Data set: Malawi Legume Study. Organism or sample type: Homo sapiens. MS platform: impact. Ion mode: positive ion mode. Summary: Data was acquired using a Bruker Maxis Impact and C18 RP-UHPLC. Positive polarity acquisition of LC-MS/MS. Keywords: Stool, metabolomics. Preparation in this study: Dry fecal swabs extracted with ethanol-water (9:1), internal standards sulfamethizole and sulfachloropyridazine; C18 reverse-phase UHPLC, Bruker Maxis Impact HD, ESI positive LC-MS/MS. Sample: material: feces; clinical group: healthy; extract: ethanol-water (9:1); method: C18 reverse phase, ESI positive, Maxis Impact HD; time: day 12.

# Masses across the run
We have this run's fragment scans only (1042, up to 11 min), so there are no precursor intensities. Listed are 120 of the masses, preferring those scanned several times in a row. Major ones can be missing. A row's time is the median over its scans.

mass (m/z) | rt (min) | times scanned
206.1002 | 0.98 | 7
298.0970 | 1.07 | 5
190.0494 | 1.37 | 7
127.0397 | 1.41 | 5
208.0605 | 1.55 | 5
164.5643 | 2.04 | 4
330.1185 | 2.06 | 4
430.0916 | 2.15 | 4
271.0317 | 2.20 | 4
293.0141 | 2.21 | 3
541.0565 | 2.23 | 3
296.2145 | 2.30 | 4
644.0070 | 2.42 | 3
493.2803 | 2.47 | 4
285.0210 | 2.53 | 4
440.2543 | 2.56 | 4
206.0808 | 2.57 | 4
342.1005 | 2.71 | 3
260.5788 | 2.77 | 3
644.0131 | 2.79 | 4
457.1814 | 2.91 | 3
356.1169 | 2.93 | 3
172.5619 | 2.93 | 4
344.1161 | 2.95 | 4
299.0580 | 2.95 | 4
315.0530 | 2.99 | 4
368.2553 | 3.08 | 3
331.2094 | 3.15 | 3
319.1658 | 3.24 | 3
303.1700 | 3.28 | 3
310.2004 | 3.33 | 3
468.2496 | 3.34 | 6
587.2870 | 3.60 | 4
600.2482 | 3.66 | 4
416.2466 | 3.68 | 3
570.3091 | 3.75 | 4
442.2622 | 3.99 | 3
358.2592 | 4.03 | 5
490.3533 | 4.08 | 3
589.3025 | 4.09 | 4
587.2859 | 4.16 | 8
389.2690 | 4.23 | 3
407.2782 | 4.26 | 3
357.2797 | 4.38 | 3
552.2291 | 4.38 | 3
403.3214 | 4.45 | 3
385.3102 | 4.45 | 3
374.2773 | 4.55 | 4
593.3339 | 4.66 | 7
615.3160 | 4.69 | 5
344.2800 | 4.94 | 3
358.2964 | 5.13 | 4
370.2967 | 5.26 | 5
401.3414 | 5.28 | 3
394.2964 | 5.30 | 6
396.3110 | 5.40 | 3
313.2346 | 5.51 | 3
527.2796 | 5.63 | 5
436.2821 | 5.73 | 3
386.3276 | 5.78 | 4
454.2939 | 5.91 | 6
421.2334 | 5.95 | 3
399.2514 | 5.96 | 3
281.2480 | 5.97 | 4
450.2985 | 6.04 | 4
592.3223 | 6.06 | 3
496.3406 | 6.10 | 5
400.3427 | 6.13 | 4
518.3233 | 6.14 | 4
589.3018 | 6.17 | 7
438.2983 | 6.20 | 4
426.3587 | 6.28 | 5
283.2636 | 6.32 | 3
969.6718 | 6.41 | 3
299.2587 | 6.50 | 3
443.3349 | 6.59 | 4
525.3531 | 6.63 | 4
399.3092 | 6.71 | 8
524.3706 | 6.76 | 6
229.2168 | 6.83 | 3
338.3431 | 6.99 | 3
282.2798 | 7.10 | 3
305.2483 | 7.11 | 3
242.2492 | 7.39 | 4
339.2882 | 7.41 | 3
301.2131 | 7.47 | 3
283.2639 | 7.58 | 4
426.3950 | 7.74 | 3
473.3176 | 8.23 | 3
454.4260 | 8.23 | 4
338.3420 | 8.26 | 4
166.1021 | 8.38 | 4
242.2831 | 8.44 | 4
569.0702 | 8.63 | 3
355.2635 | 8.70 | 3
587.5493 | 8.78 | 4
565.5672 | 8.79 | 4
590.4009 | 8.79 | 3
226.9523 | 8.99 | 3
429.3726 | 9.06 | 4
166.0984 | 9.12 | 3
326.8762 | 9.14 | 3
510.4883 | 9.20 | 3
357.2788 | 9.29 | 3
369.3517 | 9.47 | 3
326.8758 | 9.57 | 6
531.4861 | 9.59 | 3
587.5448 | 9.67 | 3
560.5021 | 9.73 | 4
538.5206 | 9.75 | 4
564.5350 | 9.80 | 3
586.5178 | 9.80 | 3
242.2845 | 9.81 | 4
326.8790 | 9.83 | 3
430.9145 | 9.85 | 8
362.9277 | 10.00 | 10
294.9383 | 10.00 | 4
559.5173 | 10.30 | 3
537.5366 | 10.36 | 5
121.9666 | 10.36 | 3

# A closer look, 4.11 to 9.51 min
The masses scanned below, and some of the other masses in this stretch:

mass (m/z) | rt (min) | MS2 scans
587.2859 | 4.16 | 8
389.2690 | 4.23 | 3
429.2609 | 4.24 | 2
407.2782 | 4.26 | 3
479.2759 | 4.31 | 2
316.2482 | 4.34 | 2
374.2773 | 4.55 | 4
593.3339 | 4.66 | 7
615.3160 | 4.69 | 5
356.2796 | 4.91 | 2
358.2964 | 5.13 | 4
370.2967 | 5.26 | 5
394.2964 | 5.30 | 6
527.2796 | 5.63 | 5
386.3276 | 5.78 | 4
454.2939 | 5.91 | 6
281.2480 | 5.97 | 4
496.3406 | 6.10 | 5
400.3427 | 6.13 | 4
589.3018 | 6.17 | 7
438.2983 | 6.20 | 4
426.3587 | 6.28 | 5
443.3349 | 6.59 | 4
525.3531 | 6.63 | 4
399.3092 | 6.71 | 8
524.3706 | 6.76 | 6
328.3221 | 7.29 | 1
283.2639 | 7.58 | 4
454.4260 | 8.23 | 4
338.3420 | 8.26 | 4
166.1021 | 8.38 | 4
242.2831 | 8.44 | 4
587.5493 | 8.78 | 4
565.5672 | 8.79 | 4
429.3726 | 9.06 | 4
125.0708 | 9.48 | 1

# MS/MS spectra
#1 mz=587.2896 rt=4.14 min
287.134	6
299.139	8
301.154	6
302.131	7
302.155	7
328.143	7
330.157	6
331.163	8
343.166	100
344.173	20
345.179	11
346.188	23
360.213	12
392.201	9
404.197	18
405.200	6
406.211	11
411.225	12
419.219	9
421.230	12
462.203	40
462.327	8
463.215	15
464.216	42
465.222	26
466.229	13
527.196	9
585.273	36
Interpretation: Ion C33H39N4O6+, likely [M+H]+ of C33H38N4O6; structure open. Confidence 0.89. Likely class: Tetrapyrroles and derivatives.
Structure candidates for C33H38N4O6 [M+H]+, most likely first:
- C=CC1=C(C)C(Cc2[nH]c(C=c3[nH]c(=CC4=NC(=O)C(C)C4=CC)c(C)c3CCC(=O)O)c(CCC(=O)O)c2C)NC1=O (45%)
- something else (55%)
Assigned peaks:
- m/z 287.134 C11H19N4O5+
- m/z 299.139 C17H19N2O3+
- m/z 301.154 C17H21N2O3+
- m/z 302.155 C21H20NO+
- m/z 328.143 C21H18N3O+
- m/z 343.166 C19H23N2O4+
- m/z 360.213 C16H30N3O6+
- m/z 392.201 C28H26NO+ (C5H13N3O5 lost)
- m/z 404.197 C24H26N3O3+ (C9H13NO3 lost)
- m/z 406.211 C24H28N3O3+ (C9H11NO3 lost)
- m/z 462.203 C26H28N3O5+ (C7H11NO lost)
- m/z 464.216 C26H30N3O5+ (C7H9NO lost)

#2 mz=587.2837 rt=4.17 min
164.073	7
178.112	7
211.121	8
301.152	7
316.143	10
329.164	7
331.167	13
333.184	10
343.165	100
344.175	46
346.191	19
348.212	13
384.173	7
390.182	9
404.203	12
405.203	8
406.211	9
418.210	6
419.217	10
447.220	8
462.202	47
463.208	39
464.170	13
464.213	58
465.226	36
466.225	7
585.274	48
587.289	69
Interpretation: Ion C33H39N4O6+, likely [M+H]+ of C33H38N4O6; structure open. Confidence 0.89. Likely class: Tetrapyrroles and derivatives. A better scan would help confirm this.
Structure candidates for C33H38N4O6 [M+H]+, most likely first:
- C=CC1=C(C)C(Cc2[nH]c(C=c3[nH]c(=CC4=NC(=O)C(C)C4=CC)c(C)c3CCC(=O)O)c(CCC(=O)O)c2C)NC1=O (38%)
- something else (62%)
Assigned peaks:
- m/z 329.164 C22H21N2O+
- m/z 333.184 C23H25O2+
- m/z 343.165 C19H23N2O4+
- m/z 344.175 C22H22N3O+
- m/z 346.191 C22H24N3O+
- m/z 348.212 C15H30N3O6+
- m/z 384.173 C24H22N3O2+
- m/z 390.182 C23H24N3O3+ (C10H15NO3 lost)
- m/z 404.203 C29H26NO+ (C4H13N3O5 lost)
- m/z 405.203 C21H29N2O6+ (C12H10N2 lost)
- m/z 419.217 C22H31N2O6+ (C11H8N2 lost)
- m/z 462.202 C26H28N3O5+ (C7H11NO lost)
- m/z 463.208 C28H31O6+ (C5H8N4 lost)
- m/z 466.225 C27H32NO6+ (C6H7N3 lost)
- m/z 587.289 C33H39N4O6+ (precursor)

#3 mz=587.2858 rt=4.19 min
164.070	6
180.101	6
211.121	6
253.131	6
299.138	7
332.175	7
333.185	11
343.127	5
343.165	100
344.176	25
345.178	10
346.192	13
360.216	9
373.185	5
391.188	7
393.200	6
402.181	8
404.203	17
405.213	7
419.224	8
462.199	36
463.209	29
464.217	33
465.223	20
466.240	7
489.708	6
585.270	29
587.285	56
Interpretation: Ion C33H39N4O6+, likely [M+H]+ of C33H38N4O6; structure open. Confidence 0.89. Likely class: Tetrapyrroles and derivatives.
Assigned peaks:
- m/z 164.070 C9H10NO2+
- m/z 299.138 C17H19N2O3+
- m/z 332.175 C21H22N3O+
- m/z 333.185 C23H25O2+
- m/z 343.127 C18H19N2O5+
- m/z 343.165 C19H23N2O4+
- m/z 344.176 C22H22N3O+
- m/z 346.192 C22H24N3O+
- m/z 360.216 C21H30NO4+
- m/z 373.185 C19H25N4O4+
- m/z 393.200 C20H29N2O6+ (C13H10N2 lost)
- m/z 402.181 C24H24N3O3+ (C9H15NO3 lost)
- m/z 404.203 C29H26NO+ (C4H13N3O5 lost)
- m/z 405.213 C20H29N4O5+ (C13H10O lost)
- m/z 463.209 C28H31O6+ (C5H8N4 lost)
- m/z 464.217 C26H30N3O5+ (C7H9NO lost)
- m/z 466.240 C31H32NO3+ (C2H7N3O3 lost)
- m/z 587.285 C33H39N4O6+ (precursor)

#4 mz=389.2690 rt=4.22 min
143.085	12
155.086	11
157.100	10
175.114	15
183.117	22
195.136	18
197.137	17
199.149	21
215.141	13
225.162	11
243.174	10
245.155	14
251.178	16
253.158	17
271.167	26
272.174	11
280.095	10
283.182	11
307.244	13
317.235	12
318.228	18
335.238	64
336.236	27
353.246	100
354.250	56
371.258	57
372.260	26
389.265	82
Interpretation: Mass differences fit H2O to 371.258, 2 H2O to 353.246, 3 H2O to 335.238. Small ions: 155.086 C12H11+. No confident formula. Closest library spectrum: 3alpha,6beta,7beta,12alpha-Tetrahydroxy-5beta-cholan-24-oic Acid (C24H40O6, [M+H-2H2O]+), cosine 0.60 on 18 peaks; too weak to name it.

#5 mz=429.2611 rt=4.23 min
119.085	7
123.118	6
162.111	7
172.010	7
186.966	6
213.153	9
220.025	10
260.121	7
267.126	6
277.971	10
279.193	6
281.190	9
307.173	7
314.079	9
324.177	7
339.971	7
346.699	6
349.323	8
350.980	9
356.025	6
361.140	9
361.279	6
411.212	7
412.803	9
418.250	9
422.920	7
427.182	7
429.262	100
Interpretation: Tentative composition C24H38NaO5+. A better scan would help confirm this.

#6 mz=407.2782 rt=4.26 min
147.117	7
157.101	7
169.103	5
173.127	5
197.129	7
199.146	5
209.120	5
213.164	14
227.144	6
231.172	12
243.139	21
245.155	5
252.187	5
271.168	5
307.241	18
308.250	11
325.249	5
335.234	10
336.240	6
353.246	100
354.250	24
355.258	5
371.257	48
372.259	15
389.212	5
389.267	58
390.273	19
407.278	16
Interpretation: [M+H]+ of C24H38O5; best candidate, uncertain: 3-alpha-7-beta-12-keto, CC(CCC(=O)O)C1CCC2C3C(O)CC4CC(O)CCC4(C)C3CC(=O)C12C. Confidence 0.56. Likely class: Steroids and steroid derivatives.
Structure candidates for C24H38O5 [M+H]+, most likely first:
- 3-alpha-7-beta-12-keto, CC(CCC(=O)O)C1CCC2C3C(O)CC4CC(O)CCC4(C)C3CC(=O)C12C (56%)
- 3alpha,12beta-Dihydroxy-11-oxo-5beta-cholan-24-oic Acid, CC(CCC(=O)O)C1CCC2C3CCC4CC(O)CCC4(C)C3C(=O)C(O)C12C (5%)
- CC(CCC(=O)O)C1CC(=O)C2C3CCC4CC(O)CCC4(C)C3CC(O)C12C (4%)
- something else (35%)
Assigned peaks:
- m/z 147.117 C11H15+
- m/z 157.101 C12H13+
- m/z 169.103 C13H13+
- m/z 213.164 C16H21+ (C8H18O5 lost)
- m/z 245.155 C16H21O2+ (C8H18O3 lost)
- m/z 307.241 C23H31+
- m/z 353.246 C24H33O2+ (3 H2O lost)
- m/z 371.257 C24H35O3+ (2 H2O lost)
- m/z 389.267 C24H37O4+ (H2O lost)
- m/z 407.278 C24H39O5+ (precursor)

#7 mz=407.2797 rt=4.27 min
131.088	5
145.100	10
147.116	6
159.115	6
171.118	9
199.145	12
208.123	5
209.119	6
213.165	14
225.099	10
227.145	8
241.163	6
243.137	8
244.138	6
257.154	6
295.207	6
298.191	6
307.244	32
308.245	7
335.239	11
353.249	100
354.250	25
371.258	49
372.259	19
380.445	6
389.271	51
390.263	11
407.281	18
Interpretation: [M+H]+ of C24H38O5; best candidate, uncertain: 3-alpha-7-beta-12-keto, CC(CCC(=O)O)C1CCC2C3C(O)CC4CC(O)CCC4(C)C3CC(=O)C12C. Confidence 0.54. Likely class: Steroids and steroid derivatives.
Structure candidates for C24H38O5 [M+H]+, most likely first:
- 3-alpha-7-beta-12-keto, CC(CCC(=O)O)C1CCC2C3C(O)CC4CC(O)CCC4(C)C3CC(=O)C12C (54%)
- 3alpha,12beta-Dihydroxy-11-oxo-5beta-cholan-24-oic Acid, CC(CCC(=O)O)C1CCC2C3CCC4CC(O)CCC4(C)C3C(=O)C(O)C12C (5%)
- CC(CCC(=O)O)C1CC(=O)C2C3CCC4CC(O)CCC4(C)C3CC(O)C12C (4%)
- something else (37%)
Assigned peaks:
- m/z 145.100 C11H13+
- m/z 147.116 C11H15+
- m/z 171.118 C13H15+
- m/z 209.119 C12H17O3+ (C12H22O2 lost)
- m/z 213.165 C16H21+ (C8H18O5 lost)
- m/z 295.207 C21H27O+
- m/z 307.244 C23H31+
- m/z 335.239 C24H31O+
- m/z 353.249 C24H33O2+ (3 H2O lost)
- m/z 371.258 C24H35O3+ (2 H2O lost)
- m/z 389.271 C24H37O4+ (H2O lost)
- m/z 407.281 C24H39O5+ (precursor)

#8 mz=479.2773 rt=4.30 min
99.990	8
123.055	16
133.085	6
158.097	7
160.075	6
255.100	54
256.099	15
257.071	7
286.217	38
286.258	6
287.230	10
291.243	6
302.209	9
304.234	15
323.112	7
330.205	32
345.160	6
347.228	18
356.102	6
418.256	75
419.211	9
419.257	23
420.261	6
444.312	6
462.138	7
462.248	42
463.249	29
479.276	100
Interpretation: Tentative composition C25H39N2O7+. Confidence 0.71.
Assigned peaks:
- m/z 123.055 C6H7N2O+
- m/z 158.097 C11H12N+
- m/z 160.075 C10H10NO+
- m/z 255.100 C16H15O3+
- m/z 257.071 C17H9N2O+
- m/z 286.217 C19H28NO+ (C6H11NO6 lost)
- m/z 291.243 C18H31N2O+ (C7H8O6 lost)
- m/z 323.112 C16H19O7+ (C9H20N2 lost)
- m/z 330.205 C20H28NO3+ (C5H11NO4 lost)
- m/z 418.256 C24H36NO5+ (CH3NO2 lost)
- m/z 462.248 C25H36NO7+ (NH3 lost)
- m/z 479.276 C25H39N2O7+ (precursor)

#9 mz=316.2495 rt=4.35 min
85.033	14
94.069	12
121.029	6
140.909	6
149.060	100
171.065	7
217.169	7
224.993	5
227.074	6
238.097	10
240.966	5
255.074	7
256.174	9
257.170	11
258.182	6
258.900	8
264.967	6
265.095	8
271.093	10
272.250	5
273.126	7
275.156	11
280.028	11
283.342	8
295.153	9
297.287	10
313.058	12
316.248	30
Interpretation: Ion formula C17H34NO4+; adduct and structure open. Confidence 0.96. Likely class: Fatty Acyls. A better scan would help confirm this.
Assigned peaks:
- m/z 121.029 C7H5O2+
- m/z 149.060 C9H9O2+
- m/z 171.065 C8H11O4+
- m/z 316.248 C17H34NO4+ (precursor)

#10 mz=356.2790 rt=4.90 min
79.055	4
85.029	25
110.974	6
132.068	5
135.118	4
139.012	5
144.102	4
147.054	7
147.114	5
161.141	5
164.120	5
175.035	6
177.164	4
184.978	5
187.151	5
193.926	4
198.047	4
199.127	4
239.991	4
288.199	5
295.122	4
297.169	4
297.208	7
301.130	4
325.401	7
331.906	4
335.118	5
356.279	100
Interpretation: acylcarnitine; CAR 13:1; C20H37NO4; [M+H]+.
Assigned peaks:
- m/z 79.055 C6H7+
- m/z 85.029 C4H5O2+
- m/z 135.118 C10H15+
- m/z 144.102 C7H14NO2+
- m/z 177.164 C13H21+ (C7H17NO4 lost)
- m/z 297.208 C17H29O4+ (C3H9N lost)
- m/z 356.279 C20H38NO4+ (precursor)

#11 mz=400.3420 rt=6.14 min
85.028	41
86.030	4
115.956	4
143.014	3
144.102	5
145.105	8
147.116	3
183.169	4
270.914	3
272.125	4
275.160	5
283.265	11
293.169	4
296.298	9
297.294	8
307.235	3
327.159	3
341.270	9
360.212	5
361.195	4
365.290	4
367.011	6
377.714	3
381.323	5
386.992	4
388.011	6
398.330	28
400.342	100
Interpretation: Fragments are those of a acylcarnitine. Mass fits CAR 16:0, C23H45NO4, as [M+H]+.
Assigned peaks:
- m/z 85.028 C4H5O2+
- m/z 144.102 C7H14NO2+
- m/z 147.116 C11H15+
- m/z 283.265 C18H35O2+ (C5H11NO2 lost)
- m/z 341.270 C20H37O4+ (C3H9N lost)
- m/z 400.342 C23H46NO4+ (precursor)

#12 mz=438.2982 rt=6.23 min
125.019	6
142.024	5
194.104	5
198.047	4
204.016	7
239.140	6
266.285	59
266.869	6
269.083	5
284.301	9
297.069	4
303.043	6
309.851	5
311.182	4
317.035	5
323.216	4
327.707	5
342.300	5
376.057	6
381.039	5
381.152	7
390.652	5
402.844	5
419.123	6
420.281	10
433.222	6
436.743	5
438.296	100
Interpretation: Appears at about the same time as scan 11, and together they fit one molecule, C23H45NO4, as [M+H]+ there and [M+K]+ here. From this scan alone: Ion formula C21H45NO6P+; adduct and structure open. Confidence 0.94.
Assigned peaks:
- m/z 239.140 C10H24O4P+ (C11H21NO2 lost)
- m/z 266.285 C18H36N+ (C3H9O6P lost)
- m/z 342.300 C20H40NO3+ (CH5O3P lost)
- m/z 438.296 C21H45NO6P+ (precursor)

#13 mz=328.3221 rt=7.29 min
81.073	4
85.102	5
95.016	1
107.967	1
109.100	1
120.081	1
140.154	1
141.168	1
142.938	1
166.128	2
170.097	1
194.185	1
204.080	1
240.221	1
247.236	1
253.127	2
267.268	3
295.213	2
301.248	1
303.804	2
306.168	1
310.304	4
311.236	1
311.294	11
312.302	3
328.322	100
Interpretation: Ion formula C20H42NO2+; adduct and structure open. Confidence 1.00.
Assigned peaks:
- m/z 85.102 C6H13+
- m/z 109.100 C8H13+
- m/z 267.268 C18H35O+ (C2H7NO lost)
- m/z 311.294 C20H39O2+ (NH3 lost)
- m/z 328.322 C20H42NO2+ (precursor)

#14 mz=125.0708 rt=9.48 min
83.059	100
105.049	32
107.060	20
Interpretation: Ion C6H9N2O+, likely [M+H]+ of C6H8N2O; structure open. Confidence 0.94.
Structure candidates for C6H8N2O [M+H]+, most likely first:
- 1-(1,2-dihydropyridazin-4-yl)ethanone, CC(=O)C1=CNNC=C1 (6%)
- 1-(1,4-dihydropyrazin-2-yl)ethanone, CC(=O)C1=CNC=CN1 (4%)
- something else (90%)
Assigned peaks:
- m/z 83.059 C4H7N2+ (C2H2O lost)
- m/z 107.060 C6H7N2+ (H2O lost)

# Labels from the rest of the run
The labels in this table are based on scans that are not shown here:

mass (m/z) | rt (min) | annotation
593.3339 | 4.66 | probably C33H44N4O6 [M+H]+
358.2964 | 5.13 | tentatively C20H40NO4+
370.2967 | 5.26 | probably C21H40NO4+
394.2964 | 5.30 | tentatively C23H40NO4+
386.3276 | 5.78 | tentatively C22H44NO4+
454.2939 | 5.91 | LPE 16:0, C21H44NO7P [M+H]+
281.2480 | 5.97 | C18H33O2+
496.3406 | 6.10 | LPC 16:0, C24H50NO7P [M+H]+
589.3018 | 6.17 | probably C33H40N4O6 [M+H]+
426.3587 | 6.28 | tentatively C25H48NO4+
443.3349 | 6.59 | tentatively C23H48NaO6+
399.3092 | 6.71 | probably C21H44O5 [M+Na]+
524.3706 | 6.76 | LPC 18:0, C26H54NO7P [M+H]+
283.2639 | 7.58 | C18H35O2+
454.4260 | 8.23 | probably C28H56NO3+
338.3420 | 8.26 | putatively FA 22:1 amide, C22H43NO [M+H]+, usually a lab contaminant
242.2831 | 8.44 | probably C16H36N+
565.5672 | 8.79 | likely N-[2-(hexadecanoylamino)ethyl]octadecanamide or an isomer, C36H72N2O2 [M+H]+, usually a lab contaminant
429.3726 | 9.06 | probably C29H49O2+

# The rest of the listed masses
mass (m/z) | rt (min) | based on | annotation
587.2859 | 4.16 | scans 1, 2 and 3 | probably C33H38N4O6 [M+H]+
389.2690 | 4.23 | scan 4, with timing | probably [M+H-H2O]+ of the molecule that gives 407.2782 (tentatively 3-alpha-7-beta-12-keto)
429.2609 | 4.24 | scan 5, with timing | probably [M+Na]+ of the molecule that gives 407.2782 (tentatively 3-alpha-7-beta-12-keto)
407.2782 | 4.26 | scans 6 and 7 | tentatively 3-alpha-7-beta-12-keto, C24H38O5 [M+H]+
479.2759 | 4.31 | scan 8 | tentatively C25H39N2O7+
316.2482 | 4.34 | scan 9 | probably C17H34NO4+
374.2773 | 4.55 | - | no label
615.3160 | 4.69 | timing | probably [M+Na]+ of the molecule that gives 593.3339 (C33H44N4O6)
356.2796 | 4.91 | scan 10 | CAR 13:1, C20H37NO4 [M+H]+
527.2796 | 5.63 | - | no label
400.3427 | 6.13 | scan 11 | CAR 16:0, C23H45NO4 [M+H]+
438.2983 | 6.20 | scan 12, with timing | C21H45NO6P+, though it may just be [M+K]+ of the molecule that gives 400.3427 (CAR 16:0)
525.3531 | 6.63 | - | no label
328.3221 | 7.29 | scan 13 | C20H42NO2+
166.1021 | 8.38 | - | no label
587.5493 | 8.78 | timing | probably [M+Na]+ of the molecule that gives 565.5672 (likely N-[2-(hexadecanoylamino)ethyl]octadecanamide or an isomer), usually a lab contaminant
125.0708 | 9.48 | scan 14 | probably C6H8N2O [M+H]+

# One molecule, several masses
- At 4.26 min, 3 masses probably come from one molecule, tentatively 3-alpha-7-beta-12-keto (C24H38O5): 407.2782 [M+H]+, 429.2609 [M+Na]+ and 389.2690 [M+H-H2O]+.
- At 4.66 min, 2 masses probably come from one molecule, C33H44N4O6: 593.3339 [M+H]+ and 615.3160 [M+Na]+.
- At 8.79 min, 2 masses probably come from one molecule, likely N-[2-(hexadecanoylamino)ethyl]octadecanamide or an isomer (C36H72N2O2), usually a lab contaminant: 565.5672 [M+H]+ and 587.5493 [M+Na]+.